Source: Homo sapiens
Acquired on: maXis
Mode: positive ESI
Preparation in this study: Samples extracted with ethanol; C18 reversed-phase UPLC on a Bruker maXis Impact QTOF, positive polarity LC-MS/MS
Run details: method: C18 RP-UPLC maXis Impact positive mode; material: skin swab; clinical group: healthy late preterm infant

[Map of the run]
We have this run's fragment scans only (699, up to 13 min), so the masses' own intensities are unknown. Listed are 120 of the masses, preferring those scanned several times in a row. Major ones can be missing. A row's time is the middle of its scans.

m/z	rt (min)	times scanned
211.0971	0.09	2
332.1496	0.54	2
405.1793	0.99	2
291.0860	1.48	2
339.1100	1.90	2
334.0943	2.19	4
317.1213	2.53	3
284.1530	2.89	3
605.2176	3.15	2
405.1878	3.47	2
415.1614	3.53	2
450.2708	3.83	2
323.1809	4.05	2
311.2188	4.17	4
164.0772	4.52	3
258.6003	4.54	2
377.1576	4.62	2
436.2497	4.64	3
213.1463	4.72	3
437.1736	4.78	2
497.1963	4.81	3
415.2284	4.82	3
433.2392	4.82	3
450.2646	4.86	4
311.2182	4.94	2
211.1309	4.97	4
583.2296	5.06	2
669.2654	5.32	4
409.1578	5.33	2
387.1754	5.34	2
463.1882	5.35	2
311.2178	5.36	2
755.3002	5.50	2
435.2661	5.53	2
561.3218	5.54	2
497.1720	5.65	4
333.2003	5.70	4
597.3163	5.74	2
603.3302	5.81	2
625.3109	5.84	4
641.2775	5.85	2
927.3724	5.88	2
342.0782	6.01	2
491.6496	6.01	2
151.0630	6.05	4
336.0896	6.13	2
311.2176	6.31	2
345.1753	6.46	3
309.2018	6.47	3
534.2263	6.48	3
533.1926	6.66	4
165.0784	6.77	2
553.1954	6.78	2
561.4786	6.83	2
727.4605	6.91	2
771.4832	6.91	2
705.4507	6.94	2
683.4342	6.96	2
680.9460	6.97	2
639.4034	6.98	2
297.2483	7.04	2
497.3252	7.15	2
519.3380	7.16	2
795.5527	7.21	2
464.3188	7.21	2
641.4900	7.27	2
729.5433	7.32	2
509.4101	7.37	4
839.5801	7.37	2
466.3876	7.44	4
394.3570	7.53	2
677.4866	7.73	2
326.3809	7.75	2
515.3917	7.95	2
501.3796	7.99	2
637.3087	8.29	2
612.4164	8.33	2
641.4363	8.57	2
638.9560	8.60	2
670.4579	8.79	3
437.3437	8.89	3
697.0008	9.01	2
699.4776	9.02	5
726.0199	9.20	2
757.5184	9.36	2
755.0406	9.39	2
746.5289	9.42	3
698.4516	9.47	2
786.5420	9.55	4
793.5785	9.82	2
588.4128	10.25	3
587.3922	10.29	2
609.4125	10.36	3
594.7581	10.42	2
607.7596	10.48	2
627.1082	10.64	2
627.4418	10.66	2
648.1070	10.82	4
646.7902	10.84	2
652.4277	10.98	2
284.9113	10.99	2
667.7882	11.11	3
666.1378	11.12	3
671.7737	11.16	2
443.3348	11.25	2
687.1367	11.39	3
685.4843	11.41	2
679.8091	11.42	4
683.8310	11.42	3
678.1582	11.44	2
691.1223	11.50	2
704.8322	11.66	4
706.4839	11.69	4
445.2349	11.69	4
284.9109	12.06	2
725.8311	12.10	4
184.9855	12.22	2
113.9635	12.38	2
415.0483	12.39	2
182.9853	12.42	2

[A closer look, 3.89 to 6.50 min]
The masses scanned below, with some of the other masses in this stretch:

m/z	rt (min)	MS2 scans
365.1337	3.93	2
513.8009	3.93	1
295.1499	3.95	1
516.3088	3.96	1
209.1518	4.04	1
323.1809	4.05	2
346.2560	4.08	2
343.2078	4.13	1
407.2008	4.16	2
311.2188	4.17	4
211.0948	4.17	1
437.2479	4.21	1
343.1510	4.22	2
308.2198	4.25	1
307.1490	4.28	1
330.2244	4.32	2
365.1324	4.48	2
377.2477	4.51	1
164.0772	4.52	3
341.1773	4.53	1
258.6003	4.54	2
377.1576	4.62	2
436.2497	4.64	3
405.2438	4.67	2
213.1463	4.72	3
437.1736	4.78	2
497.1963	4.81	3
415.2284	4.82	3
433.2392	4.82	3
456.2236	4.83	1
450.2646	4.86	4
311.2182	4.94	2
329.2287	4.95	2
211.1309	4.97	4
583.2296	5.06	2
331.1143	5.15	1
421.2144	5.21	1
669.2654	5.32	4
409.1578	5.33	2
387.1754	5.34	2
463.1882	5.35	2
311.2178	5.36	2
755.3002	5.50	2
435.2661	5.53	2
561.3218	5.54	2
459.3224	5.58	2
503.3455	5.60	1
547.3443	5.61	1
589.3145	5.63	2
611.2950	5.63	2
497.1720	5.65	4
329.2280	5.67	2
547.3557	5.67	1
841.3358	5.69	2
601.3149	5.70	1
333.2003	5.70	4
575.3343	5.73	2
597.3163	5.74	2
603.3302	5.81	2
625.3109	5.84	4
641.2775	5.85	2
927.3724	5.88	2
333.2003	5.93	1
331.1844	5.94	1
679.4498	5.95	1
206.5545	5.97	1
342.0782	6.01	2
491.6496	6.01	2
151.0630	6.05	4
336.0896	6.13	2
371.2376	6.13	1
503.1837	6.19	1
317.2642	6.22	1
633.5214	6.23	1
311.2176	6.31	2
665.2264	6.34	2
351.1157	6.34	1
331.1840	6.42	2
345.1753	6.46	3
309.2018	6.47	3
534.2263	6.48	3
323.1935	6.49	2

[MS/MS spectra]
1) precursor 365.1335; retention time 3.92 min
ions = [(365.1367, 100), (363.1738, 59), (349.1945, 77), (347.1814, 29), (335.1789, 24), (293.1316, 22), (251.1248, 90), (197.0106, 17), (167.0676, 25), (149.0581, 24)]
Ion formula probably C20H22NaO5+. This scan alone may not settle the call.

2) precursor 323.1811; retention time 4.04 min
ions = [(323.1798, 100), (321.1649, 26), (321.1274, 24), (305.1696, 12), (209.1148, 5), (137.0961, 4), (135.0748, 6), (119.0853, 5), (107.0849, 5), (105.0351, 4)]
Ion formula probably C16H28NaO5+. This scan alone may not settle the call.

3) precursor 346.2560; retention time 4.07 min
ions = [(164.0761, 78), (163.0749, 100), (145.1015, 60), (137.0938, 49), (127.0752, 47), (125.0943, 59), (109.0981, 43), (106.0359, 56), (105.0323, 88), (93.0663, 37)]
Ion formula probably C18H36NO5+. This scan alone may not settle the call. Much of the strong signal is not assigned to this ion.

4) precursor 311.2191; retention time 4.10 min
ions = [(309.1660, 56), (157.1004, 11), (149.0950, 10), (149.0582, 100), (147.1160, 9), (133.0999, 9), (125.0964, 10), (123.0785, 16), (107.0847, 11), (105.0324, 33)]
Ion formula probably C18H31O4+.
Assigned peaks: 157.1004 = C12H13+; 149.0950 = C10H13O+; 149.0582 = C9H9O2+; 147.1160 = C11H15+; 133.0999 = C10H13+; 125.0964 = C8H13O+; 107.0847 = C8H11+; 105.0324 = C7H5O+

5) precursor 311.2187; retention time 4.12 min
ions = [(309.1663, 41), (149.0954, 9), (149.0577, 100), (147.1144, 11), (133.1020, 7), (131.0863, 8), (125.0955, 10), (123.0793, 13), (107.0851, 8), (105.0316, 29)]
Ion formula probably C18H31O4+. Much of the strong signal is not assigned to this ion.

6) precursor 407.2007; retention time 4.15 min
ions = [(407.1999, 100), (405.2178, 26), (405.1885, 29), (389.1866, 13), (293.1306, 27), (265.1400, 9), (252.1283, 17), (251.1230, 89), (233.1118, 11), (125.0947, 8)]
Ion formula probably C20H32NaO7+.

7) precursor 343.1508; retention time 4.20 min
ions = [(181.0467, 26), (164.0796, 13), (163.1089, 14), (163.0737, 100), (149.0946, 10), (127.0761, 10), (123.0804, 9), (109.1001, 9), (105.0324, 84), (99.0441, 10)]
[M+H]+ of C20H22O5; a weak lead is Di(propylene glycol) dibenzoate, CC(COCC(C)OC(=O)c1ccccc1)OC(=O)c1ccccc1 or something close to it. This scan alone may not settle the call.
Chance of each structure for C20H22O5 [M+H]+: 0.32 Di(propylene glycol) dibenzoate, CC(COCC(C)OC(=O)c1ccccc1)OC(=O)c1ccccc1; 0.18 3-(3-benzoyloxypropoxy)propyl benzoate, O=C(OCCCOCCCOC(=O)c1ccccc1)c1ccccc1; 0.09 2-(2-benzoyloxypropoxy)propyl benzoate, CC(COC(=O)c1ccccc1)OCC(C)OC(=O)c1ccccc1; 0.04 2-(1-benzoyloxypropan-2-yloxy)propyl benzoate, CC(COC(=O)c1ccccc1)OC(C)COC(=O)c1ccccc1; 0.37 something else
Assigned peaks: 163.0737 = C10H11O2+; 149.0946 = C10H13O+; 127.0761 = C7H11O2+; 123.0804 = C8H11O+; 109.1001 = C8H13+; 105.0324 = C7H5O+; 99.0441 = C5H7O2+

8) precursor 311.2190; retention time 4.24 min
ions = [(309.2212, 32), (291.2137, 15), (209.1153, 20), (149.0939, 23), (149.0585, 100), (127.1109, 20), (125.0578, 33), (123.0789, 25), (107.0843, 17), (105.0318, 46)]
Ion formula probably C18H31O4+. This scan alone may not settle the call.
Assigned peaks: 209.1153 = C12H17O3+; 149.0585 = C9H9O2+; 127.1109 = C8H15O+; 123.0789 = C8H11O+; 107.0843 = C8H11+; 105.0318 = C7H5O+

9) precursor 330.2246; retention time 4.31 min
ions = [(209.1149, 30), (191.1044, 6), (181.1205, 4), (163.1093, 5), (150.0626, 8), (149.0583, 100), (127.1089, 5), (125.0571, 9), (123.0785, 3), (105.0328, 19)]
Ion C17H32NO5+, likely [M+NH4]+ of C17H28O5; structure open. This scan alone may not settle the call.
Assigned peaks: 149.0583 = C9H9O2+; 105.0328 = C7H5O+

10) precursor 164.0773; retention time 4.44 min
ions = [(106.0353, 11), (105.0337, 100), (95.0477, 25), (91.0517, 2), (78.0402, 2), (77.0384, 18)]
Composition C10H11O2+; not identified further. The selected precursor is its M+1 isotope peak.

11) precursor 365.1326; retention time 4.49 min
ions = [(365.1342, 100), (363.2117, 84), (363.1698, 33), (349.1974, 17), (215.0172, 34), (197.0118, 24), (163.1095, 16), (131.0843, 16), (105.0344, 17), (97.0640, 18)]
Ion formula probably C20H22NaO5+. This ion alone may not settle the call.

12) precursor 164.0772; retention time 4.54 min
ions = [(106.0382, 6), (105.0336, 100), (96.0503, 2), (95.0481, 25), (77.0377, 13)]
Composition C10H11O2+; not identified further. The selected precursor is its M+1 isotope peak.

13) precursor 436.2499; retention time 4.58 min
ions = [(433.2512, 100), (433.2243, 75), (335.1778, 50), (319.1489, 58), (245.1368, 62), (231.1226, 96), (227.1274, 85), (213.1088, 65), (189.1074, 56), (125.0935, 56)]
Composition C20H38NO9+; not identified further. This scan alone may not settle the call.

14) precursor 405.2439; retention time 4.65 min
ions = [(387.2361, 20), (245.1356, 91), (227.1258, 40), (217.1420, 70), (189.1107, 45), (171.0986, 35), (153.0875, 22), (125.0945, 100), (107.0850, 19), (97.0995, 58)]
Ion formula probably C20H37O8+.
Assigned peaks: 387.2361 = C20H35O7+; 227.1258 = C12H19O4+; 217.1420 = C11H21O4+; 189.1107 = C9H17O4+; 125.0945 = C8H13O+; 107.0850 = C8H11+; 97.0995 = C7H13+

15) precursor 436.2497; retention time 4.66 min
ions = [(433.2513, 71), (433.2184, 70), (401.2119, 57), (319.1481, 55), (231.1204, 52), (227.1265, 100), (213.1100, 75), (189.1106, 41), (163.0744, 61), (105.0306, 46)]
Ion formula probably C20H38NO9+. This scan alone may not settle the call.

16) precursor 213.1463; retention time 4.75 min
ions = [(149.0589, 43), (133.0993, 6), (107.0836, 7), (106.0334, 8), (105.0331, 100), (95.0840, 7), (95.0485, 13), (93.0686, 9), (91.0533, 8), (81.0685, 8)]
Composition C12H21O3+; not identified further. This scan alone may not settle the call.
Assigned peaks: 105.0331 = C7H5O+; 95.0840 = C7H11+; 95.0485 = C6H7O+; 93.0686 = C7H9+; 91.0533 = C7H7+; 81.0685 = C6H9+

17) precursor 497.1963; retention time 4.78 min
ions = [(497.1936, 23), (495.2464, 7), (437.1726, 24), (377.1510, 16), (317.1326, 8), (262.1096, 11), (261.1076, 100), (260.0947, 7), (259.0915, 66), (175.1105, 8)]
Ion C22H34NaO11+, likely [M+Na]+ of C22H34O11; structure open. This scan alone may not settle the call.
Assigned peaks: 261.1076 = C13H18NaO4+; 259.0915 = C13H16NaO4+

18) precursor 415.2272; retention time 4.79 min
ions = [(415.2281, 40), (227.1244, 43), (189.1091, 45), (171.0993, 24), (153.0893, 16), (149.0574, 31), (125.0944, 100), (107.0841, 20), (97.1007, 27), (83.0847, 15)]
Low-mass fragments fit 97.1007 C7H13+, 83.0847 C6H11+.

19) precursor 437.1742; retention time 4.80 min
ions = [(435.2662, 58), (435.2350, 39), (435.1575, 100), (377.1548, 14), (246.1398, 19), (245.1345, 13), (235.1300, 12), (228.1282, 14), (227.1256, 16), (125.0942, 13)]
Ion formula probably C20H30NaO9+. This scan alone may not settle the call. Much of the strong signal is not assigned to this ion.

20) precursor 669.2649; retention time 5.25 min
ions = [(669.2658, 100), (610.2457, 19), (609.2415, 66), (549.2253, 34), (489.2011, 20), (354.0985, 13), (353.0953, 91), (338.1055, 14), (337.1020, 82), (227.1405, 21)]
Mass differences fit C2H4O2 to 609.2415, C6H12O6 to 489.2011.

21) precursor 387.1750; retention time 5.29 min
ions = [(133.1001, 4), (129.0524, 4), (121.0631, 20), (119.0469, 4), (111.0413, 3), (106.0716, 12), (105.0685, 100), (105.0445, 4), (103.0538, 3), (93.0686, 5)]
Ion C21H27N2O3S+, likely [M+H]+ of C21H26N2O3S; structure open. This scan alone may not settle the call.
Assigned peaks: 121.0631 = C8H9O+; 119.0469 = C3H7N2O3+; 105.0685 = C8H9+; 105.0445 = C6H5N2+; 93.0686 = C7H9+

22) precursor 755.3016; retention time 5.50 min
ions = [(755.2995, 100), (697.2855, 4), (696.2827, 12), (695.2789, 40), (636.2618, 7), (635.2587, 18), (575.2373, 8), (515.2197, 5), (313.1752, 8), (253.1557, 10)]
Mass differences fit C2H4O2 to 695.2789, C6H12O6 to 575.2373.

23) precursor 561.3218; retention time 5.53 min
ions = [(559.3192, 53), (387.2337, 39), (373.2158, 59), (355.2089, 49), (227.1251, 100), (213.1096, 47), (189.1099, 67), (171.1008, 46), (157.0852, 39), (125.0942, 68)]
No confident match or formula.

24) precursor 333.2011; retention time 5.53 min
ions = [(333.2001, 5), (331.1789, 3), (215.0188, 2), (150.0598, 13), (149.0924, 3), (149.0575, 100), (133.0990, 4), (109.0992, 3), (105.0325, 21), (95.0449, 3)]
Ion formula probably C18H30NaO4+. This ion alone may not settle the call.
Assigned peaks: 149.0575 = C7H10NaO2+

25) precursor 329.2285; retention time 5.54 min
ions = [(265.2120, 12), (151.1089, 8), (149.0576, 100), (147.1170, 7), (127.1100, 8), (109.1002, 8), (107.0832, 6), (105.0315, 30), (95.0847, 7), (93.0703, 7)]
Ion formula probably C18H33O5+. This ion alone may not settle the call. Much of the strong signal is not assigned to this ion.

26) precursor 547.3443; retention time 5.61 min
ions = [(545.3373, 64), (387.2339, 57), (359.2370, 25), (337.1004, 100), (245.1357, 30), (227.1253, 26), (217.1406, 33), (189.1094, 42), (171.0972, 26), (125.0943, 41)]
Ion formula probably C28H51O10+. This scan alone may not settle the call.

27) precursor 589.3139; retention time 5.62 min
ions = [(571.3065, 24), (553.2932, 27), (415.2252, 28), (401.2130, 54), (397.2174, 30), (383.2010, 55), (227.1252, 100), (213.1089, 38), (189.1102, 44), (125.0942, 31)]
Mass differences fit H2O to 571.3065, 2 H2O to 553.2932.

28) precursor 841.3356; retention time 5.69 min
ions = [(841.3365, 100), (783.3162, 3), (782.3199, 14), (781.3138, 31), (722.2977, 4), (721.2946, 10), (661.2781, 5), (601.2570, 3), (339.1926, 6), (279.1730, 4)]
Mass differences fit C2H4O2 to 781.3138, C6H12O6 to 661.2781.

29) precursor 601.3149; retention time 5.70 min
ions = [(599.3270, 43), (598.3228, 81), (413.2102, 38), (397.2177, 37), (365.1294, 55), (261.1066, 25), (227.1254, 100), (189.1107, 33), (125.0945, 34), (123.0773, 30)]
Unassigned.

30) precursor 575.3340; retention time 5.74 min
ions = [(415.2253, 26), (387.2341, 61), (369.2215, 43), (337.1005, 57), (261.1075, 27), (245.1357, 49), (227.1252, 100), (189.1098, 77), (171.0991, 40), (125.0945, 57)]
Unknown.

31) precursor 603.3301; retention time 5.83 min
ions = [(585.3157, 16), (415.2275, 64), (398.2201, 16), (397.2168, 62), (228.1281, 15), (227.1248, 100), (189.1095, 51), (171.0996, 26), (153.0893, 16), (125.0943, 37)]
Ion formula probably C30H49O12+. The selected precursor is its M+2 isotope peak.

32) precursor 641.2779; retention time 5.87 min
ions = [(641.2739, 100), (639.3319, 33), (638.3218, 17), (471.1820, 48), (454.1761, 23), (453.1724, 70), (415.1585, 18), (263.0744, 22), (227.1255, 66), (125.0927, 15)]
No confident match or formula.

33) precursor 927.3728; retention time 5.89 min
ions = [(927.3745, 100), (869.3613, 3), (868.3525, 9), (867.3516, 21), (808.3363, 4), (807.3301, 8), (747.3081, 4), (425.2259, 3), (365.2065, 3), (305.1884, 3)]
Mass differences fit C2H4O2 to 867.3516, C6H12O6 to 747.3081.

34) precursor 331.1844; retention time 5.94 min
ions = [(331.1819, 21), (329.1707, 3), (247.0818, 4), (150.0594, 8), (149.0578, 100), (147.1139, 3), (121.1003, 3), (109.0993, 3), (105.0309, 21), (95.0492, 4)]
Tentatively 2-(2-heptoxyethoxy)ethyl benzoate, CCCCCCCOCCOCCOC(=O)c1ccccc1 (C18H28O4, [M+Na]+).
Chance of each structure for C18H28O4 [M+Na]+: 0.56 2-(2-heptoxyethoxy)ethyl benzoate, CCCCCCCOCCOCCOC(=O)c1ccccc1; 0.44 something else
Assigned peaks: 149.0578 = C7H10NaO2+; 105.0309 = C5H6NaO+; 95.0492 = C6H7O+

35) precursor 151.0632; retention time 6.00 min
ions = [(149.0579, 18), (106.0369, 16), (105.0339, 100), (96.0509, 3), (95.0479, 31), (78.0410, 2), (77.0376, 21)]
Ion C6H7N4O+, likely [M+H]+ of C6H6N4O; structure open. This scan alone may not settle the call.

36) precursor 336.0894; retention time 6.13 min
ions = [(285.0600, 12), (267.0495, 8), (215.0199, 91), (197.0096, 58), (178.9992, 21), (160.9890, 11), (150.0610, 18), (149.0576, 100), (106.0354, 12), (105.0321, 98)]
Reads as calcium adduct ion (CaC11H22NO8+).

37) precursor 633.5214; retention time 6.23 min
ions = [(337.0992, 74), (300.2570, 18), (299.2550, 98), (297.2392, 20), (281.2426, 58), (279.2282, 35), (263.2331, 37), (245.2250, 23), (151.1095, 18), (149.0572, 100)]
No confident match or formula.

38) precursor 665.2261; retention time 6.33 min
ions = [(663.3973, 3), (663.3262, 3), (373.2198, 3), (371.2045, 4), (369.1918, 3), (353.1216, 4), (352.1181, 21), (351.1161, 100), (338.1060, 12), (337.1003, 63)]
Candidate ion formulas, none certain: C28H41O18+, score 0.25; C35H37O13+, score 0.09.

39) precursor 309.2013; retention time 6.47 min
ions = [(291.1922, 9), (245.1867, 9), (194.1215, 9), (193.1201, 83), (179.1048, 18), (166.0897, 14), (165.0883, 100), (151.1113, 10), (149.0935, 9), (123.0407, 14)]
Candidate ion formulas, none certain: C13H29N2O6+, score 0.77. The first would be C13H28N2O6 as [M+H]+. Under C13H29N2O6+: assigned product ions: 291.1922 C13H27N2O5+, 245.1867 C12H25N2O3+, 193.1201 C7H17N2O4+, 179.1048 C6H15N2O4+, 165.0883 C5H13N2O4+, 151.1113 C10H15O+, 149.0935 C5H13N2O3+, 123.0407 C2H7N2O4+.

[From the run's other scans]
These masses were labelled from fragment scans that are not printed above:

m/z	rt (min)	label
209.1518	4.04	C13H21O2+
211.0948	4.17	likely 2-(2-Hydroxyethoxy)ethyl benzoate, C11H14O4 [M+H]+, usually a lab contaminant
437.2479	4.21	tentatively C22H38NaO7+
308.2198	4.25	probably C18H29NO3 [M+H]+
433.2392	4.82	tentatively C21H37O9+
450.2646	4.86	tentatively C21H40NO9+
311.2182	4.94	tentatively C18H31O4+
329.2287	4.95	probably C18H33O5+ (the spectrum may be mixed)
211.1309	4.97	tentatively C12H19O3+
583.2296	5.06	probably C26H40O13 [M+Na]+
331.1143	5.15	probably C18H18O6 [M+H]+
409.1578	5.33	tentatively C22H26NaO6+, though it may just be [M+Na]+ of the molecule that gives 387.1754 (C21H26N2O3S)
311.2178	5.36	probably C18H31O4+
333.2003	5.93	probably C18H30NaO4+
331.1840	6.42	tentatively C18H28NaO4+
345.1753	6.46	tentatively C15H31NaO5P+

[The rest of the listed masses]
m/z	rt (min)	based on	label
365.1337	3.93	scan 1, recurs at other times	tentatively C20H22NaO5+ (perhaps background, or a peak's tail)
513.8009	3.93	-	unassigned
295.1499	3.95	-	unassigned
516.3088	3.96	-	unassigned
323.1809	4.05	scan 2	tentatively C16H28NaO5+
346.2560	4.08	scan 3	tentatively C18H36NO5+ (the spectrum may be mixed)
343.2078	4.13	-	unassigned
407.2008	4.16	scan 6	tentatively C20H32NaO7+
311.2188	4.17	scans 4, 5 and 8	tentatively C18H31O4+
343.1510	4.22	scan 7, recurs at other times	tentatively Di(propylene glycol) dibenzoate or an isomer, C20H22O5 [M+H]+, usually a lab contaminant (perhaps background, or a peak's tail)
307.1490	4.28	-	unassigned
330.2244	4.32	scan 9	probably C17H28O5 [M+NH4]+
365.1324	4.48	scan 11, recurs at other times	tentatively C20H22NaO5+ (perhaps background, or a peak's tail)
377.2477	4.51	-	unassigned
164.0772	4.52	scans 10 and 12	perhaps an isotope peak of C10H11O2+
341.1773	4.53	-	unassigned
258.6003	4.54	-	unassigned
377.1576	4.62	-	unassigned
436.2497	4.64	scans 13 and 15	probably C20H38NO9+
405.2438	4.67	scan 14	tentatively C20H37O8+
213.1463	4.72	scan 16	probably C12H21O3+
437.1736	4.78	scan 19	tentatively C20H30NaO9+ (the spectrum may be mixed)
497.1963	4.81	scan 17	probably C22H34O11 [M+Na]+
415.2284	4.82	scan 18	unassigned
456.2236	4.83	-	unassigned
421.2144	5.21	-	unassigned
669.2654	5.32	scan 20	unassigned
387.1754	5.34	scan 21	probably C21H26N2O3S [M+H]+
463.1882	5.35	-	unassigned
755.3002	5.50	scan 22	unassigned
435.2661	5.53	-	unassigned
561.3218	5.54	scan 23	unassigned
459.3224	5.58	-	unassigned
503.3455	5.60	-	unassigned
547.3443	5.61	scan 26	tentatively C28H51O10+
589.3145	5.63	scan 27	unassigned
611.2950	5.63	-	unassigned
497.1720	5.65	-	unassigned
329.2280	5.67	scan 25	tentatively C18H33O5+ (the spectrum may be mixed)
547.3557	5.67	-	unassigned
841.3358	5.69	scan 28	unassigned
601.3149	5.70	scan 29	unassigned
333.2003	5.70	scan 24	tentatively C18H30NaO4+
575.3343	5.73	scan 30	unassigned
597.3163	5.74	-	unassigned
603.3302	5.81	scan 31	perhaps an isotope peak of C30H49O12+
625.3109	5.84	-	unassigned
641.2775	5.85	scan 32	unassigned
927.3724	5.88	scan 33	unassigned
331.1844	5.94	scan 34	tentatively 2-(2-heptoxyethoxy)ethyl benzoate, C18H28O4 [M+Na]+, usually a lab contaminant
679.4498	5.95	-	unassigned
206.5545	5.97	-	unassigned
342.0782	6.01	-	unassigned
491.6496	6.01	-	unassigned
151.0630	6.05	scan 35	probably C6H6N4O [M+H]+
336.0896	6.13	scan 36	probably a calcium adduct ion
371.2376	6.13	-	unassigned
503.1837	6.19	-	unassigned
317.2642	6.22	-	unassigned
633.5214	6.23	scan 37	unassigned
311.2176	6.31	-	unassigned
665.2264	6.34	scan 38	unassigned
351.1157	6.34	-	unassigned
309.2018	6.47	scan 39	unassigned
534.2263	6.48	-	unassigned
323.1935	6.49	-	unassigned